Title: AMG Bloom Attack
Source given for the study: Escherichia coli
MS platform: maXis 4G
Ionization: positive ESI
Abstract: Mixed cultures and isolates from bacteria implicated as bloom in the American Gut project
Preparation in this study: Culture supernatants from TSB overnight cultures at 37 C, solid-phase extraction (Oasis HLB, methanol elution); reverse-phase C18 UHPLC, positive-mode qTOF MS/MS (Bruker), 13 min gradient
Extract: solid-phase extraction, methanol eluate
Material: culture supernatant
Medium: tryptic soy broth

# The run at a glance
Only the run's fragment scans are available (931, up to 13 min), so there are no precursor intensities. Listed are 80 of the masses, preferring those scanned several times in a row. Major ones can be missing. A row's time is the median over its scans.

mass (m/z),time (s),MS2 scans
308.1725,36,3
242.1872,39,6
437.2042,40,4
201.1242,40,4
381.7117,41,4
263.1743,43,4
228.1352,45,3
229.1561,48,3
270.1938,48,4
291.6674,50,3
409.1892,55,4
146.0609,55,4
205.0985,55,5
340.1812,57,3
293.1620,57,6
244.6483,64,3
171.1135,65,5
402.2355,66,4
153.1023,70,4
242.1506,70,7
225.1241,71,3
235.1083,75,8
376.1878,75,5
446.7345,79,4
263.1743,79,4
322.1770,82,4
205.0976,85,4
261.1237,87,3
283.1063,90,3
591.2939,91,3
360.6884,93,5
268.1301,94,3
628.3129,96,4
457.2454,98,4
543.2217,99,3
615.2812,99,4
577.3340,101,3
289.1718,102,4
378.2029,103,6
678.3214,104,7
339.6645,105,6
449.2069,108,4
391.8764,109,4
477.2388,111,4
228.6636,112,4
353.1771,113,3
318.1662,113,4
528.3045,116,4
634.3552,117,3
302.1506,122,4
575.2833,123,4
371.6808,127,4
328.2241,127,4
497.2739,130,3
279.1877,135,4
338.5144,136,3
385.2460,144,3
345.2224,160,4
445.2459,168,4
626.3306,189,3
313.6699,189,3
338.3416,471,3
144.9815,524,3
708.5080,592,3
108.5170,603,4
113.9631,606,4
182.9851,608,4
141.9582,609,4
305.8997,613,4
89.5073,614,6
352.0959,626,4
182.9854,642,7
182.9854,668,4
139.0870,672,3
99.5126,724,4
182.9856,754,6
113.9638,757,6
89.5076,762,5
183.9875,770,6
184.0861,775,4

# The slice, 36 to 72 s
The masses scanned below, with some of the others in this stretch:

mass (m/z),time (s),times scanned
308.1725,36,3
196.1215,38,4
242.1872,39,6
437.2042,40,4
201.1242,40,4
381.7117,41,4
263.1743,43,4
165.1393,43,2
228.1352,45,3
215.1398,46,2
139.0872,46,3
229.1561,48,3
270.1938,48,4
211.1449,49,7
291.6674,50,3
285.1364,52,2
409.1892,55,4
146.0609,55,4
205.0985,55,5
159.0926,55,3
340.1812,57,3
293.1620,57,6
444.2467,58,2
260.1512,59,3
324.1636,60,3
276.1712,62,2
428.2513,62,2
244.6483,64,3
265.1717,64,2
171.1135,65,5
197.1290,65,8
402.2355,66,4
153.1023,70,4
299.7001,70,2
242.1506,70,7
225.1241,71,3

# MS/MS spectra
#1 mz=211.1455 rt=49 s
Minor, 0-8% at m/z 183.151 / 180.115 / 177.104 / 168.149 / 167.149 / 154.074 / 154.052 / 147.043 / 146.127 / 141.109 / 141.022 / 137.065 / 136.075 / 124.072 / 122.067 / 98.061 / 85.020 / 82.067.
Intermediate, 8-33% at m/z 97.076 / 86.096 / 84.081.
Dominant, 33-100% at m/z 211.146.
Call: Precursor loses CO to 183.151. Ranked ion formulas (unconfirmed): C11H19N2O2+, score 0.59. If C11H19N2O2+: fragments: 177.104 C10H13N2O+, 136.075 C8H10NO+, 98.061 C5H8NO+, 97.076 C5H9N2+, 86.096 C5H12N+, 84.081 C5H10N+. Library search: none.

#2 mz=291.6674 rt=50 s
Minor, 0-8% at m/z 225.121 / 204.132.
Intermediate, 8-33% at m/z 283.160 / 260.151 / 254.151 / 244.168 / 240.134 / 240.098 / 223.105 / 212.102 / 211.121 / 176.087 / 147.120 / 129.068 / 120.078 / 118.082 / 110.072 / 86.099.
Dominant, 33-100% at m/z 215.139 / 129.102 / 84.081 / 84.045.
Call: Small ions: 84.081 C5H10N+, 84.045 C4H6NO+. Commonly read as 84.081 (lysine or pipecolate immonium), 84.045 (glutamate or glutamine fragment), though other structures fit. No confident formula. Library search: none.

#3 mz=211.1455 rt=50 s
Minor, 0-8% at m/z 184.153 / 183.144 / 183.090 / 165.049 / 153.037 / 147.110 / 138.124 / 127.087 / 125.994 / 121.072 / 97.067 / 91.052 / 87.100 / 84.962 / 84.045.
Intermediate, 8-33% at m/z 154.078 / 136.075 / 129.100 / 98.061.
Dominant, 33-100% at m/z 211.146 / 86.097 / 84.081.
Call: Ranked ion formulas (unconfirmed): C11H19N2O2+, score 0.63. If C11H19N2O2+: assigned ions: 136.075 C8H10NO+, 129.100 C6H13N2O+, 127.087 C6H11N2O+, 98.061 C5H8NO+, 86.097 C5H12N+, 84.081 C5H10N+, 84.045 C4H6NO+. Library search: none.

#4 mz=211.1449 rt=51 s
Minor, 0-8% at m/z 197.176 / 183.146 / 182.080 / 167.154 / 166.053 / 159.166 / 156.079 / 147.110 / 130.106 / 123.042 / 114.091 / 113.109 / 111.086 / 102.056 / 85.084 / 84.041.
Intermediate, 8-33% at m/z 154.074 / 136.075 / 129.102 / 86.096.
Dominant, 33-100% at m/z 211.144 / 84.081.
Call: Ion formula probably C11H19N2O2+. A better scan would help confirm this. (p = 0.88).
Peak formulas, by exact mass:
  84.081 = C5H10N+
  86.096 = C5H12N+
  102.056 = C4H8NO2+
  114.091 = C6H12NO+
  123.042 = C7H7O2+
  129.102 = C6H13N2O+
  136.075 = C8H10NO+
  167.154 = C10H19N2+
  211.144 = precursor

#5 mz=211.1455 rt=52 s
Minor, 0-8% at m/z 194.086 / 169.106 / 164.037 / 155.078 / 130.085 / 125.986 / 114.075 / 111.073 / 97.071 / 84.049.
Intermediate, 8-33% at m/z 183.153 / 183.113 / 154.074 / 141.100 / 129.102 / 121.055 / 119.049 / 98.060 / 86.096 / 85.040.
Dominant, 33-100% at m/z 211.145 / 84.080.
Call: Ion formula probably C11H19N2O2+. A better scan would help confirm this. (p = 0.89).
Peak formulas, by exact mass:
  84.080 = C5H10N+
  85.040 = C3H5N2O+
  86.096 = C5H12N+
  98.060 = C5H8NO+
  119.049 = C8H7O+
  129.102 = C6H13N2O+
  130.085 = C6H12NO2+
  141.100 = C7H13N2O+
  183.113 = C9H15N2O2+
  211.145 = precursor

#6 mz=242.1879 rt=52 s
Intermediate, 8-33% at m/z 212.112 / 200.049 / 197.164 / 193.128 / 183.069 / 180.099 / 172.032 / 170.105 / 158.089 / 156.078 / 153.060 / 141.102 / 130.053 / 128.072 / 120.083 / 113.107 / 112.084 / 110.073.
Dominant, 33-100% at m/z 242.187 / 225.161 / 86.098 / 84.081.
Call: Likely formula C12H23N3O2 ([M+H]+, ion C12H24N3O2+). A better scan would help confirm this. (p = 0.72).
Peak formulas, by exact mass:
  84.081 = C5H10N+
  113.107 = C6H13N2+
  128.072 = C6H10NO2+
  141.102 = C7H13N2O+
  197.164 = C11H21N2O+
  225.161 = C12H21N2O2+
  242.187 = precursor

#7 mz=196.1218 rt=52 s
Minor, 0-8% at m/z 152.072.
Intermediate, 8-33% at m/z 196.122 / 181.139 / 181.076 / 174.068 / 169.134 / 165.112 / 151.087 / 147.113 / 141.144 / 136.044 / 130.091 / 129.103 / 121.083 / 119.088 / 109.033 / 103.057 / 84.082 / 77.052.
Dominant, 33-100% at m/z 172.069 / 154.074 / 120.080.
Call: Precursor loses C3H6 to 154.074. Small ions: 129.103 C6H13N2O+. No confident formula. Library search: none.

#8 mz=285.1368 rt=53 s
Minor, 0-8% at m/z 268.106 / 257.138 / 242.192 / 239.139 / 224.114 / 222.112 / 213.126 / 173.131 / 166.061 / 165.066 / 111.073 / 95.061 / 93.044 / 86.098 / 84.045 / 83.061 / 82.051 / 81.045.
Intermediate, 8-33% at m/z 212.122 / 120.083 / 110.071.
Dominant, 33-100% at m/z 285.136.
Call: [M+H]+ of C15H16N4O2; a weak lead is CYCLO(-HIS-PHE), O=C1NC(Cc2cnc[nH]2)C(=O)NC1Cc1ccccc1 or something close to it. (p = 0.68).
Peak formulas, by exact mass:
  81.045 = C4H5N2+
  83.061 = C4H7N2+
  84.045 = C4H6NO+
  93.044 = C5H5N2+
  95.061 = C5H7N2+
  110.071 = C5H8N3+
  165.066 = C8H9N2O2+
  166.061 = C7H8N3O2+
  173.131 = C13H17+
  257.138 = C14H17N4O+
  268.106 = C15H14N3O2+
  285.136 = precursor

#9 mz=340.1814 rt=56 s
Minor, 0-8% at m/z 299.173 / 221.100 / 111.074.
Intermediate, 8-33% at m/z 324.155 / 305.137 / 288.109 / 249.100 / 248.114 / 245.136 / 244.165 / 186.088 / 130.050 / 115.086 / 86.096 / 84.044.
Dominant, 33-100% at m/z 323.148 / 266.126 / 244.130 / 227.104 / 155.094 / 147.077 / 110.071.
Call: Small ions: 115.086 C5H11N2O+, 86.096 C5H12N+, 84.044 C4H6NO+. Commonly read as 86.096 (leucine or isoleucine immonium), 84.044 (glutamate or glutamine fragment), though other structures fit. No confident formula. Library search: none.

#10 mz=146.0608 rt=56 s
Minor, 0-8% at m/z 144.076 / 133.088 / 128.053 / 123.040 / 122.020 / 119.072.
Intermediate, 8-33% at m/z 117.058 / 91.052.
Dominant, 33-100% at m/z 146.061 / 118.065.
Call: Composition C9H8NO+; not identified further. A better scan would help confirm this. (p = 0.98).
Peak formulas, by exact mass:
  118.065 = C8H8N+
  146.061 = precursor

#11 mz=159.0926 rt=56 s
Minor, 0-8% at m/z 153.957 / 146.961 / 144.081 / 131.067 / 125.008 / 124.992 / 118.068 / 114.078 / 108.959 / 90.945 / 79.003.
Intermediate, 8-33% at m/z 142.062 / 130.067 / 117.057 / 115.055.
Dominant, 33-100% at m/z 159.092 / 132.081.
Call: Likely formula C10H10N2 ([M+H]+, ion C10H11N2+). A better scan would help confirm this. (p = 0.76).
Possible structures for C10H10N2 [M+H]+ (probability):
  1,2,3,4-tetrahydropyrrolo[2,3-b]indole, c1ccc2c3c([nH]c2c1)NCC3: 0.13
  none of these: 0.87
Peak formulas, by exact mass:
  115.055 = C9H7+
  132.081 = C9H10N+
  159.092 = precursor

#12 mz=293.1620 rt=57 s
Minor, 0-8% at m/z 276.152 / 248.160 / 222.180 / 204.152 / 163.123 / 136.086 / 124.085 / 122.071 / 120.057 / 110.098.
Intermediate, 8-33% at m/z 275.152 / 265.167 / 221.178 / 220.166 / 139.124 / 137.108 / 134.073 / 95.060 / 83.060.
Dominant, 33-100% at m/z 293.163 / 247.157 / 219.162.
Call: Composition C14H21N4O3+; not identified further. (p = 0.99). Likely class: Carboxylic acids and derivatives.
Possible structures for C14H20N4O3 [M+H]+ (probability):
  CC(C)CC1NC=CN(C(Cc2cnc[nH]2)C(=O)O)C1=O (in silico): 0.10
  none of these: 0.90
Peak formulas, by exact mass:
  83.060 = C4H7N2+
  95.060 = C5H7N2+
  124.085 = C6H10N3+
  136.086 = C7H10N3+
  137.108 = C8H13N2+
  139.124 = C8H15N2+
  247.157 = C13H19N4O+
  265.167 = C13H21N4O2+
  275.152 = C14H19N4O2+
  293.163 = precursor

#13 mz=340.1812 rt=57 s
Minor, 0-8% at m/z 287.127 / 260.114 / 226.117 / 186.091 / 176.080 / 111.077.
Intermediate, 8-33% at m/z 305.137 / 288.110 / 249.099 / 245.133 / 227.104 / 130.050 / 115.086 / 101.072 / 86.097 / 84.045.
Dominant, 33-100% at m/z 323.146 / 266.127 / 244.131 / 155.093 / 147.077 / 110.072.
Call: Small ions: 115.086 C5H11N2O+, 101.072 C4H9N2O+, 86.097 C5H12N+, 84.045 C4H6NO+. No confident formula. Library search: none.

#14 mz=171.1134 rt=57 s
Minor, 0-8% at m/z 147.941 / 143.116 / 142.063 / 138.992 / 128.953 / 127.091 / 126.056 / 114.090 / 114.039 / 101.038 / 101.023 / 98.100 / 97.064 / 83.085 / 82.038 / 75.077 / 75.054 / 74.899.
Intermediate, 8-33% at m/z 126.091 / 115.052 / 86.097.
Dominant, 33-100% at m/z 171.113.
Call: Likely formula C8H14N2O2 ([M+H]+, ion C8H15N2O2+). A better scan would help confirm this. (p = 0.92).
Possible structures for C8H14N2O2 [M+H]+ (probability):
  CCC(C)C1NC(=O)CNC1=O: 0.18
  3-(2-methylpropyl)piperazine-2,5-dione, CC(C)CC1NC(=O)CNC1=O: 0.08
  3,3-diethylpiperazine-2,5-dione, CCC1(CC)NC(=O)CNC1=O: 0.05
  none of these: 0.69
Peak formulas, by exact mass:
  75.054 = C2H7N2O+
  83.085 = C6H11+
  86.097 = C5H12N+
  97.064 = C6H9O+
  114.090 = C6H12NO+
  126.091 = C7H12NO+
  143.116 = C7H15N2O+
  171.113 = precursor

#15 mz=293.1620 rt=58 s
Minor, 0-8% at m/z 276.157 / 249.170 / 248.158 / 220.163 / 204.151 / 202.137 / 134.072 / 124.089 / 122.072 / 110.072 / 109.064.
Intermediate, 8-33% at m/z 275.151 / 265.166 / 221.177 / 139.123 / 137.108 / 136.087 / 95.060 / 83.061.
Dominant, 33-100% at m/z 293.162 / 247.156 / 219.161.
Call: Composition C14H21N4O3+; not identified further. (p = 0.99).
Possible structures for C14H20N4O3 [M+H]+ (probability):
  CC(C)CC1NC=CN(C(Cc2cnc[nH]2)C(=O)O)C1=O (in silico): 0.10
  none of these: 0.90
Peak formulas, by exact mass:
  83.061 = C4H7N2+
  95.060 = C5H7N2+
  109.064 = C7H9O+
  122.072 = C6H8N3+
  134.072 = C7H8N3+
  136.087 = C7H10N3+
  137.108 = C8H13N2+
  139.123 = C8H15N2+
  221.177 = C12H21N4+
  247.156 = C13H19N4O+
  265.166 = C13H21N4O2+
  275.151 = C14H19N4O2+
  293.162 = precursor

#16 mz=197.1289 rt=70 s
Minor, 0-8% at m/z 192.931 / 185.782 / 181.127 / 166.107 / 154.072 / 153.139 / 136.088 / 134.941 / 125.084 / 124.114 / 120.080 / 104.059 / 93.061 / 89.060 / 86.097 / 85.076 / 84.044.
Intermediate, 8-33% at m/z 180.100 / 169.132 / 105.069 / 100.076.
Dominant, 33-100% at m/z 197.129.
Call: Ion formula probably C10H17N2O2+. (p = 0.79).
Peak formulas, by exact mass:
  84.044 = C4H6NO+
  85.076 = C4H9N2+
  86.097 = C5H12N+
  100.076 = C5H10NO+
  105.069 = C8H9+
  120.080 = C8H10N+
  153.139 = C9H17N2+
  169.132 = C9H17N2O+
  180.100 = C10H14NO2+
  197.129 = precursor

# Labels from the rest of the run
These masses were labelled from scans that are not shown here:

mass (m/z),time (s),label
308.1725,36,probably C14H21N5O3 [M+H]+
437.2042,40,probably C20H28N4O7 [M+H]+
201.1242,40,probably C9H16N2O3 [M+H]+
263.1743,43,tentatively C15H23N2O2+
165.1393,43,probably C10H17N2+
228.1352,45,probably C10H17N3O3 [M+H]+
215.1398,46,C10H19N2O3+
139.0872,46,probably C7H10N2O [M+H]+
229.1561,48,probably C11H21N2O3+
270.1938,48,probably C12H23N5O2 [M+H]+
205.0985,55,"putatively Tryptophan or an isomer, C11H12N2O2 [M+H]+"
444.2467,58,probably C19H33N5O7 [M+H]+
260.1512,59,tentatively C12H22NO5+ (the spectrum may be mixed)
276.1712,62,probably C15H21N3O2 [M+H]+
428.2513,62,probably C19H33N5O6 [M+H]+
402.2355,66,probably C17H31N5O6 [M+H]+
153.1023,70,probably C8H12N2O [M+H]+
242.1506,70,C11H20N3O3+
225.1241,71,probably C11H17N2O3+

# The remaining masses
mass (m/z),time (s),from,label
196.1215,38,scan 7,no label
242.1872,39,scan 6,probably C12H23N3O2 [M+H]+
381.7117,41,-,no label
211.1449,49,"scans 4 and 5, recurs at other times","tentatively C11H19N2O2+ (perhaps background, or a peak's tail)"
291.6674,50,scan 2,no label
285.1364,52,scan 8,"tentatively CYCLO(-HIS-PHE) or an isomer, C15H16N4O2 [M+H]+"
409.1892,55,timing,probably [2M+H]+ of the molecule that gives 205.0985 (putatively Tryptophan or an isomer)
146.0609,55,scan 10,probably C9H8NO+
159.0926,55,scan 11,probably C10H10N2 [M+H]+
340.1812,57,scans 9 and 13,no label
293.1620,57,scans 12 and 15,C14H21N4O3+
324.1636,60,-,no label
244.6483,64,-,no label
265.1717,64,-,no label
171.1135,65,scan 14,probably C8H14N2O2 [M+H]+
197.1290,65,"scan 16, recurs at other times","tentatively C10H17N2O2+ (perhaps background, or a peak's tail)"
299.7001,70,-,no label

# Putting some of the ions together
- At 55 s, 2 masses probably come from one molecule, putatively Tryptophan or an isomer (C11H12N2O2): 205.0985 [M+H]+ and 409.1892 [2M+H]+.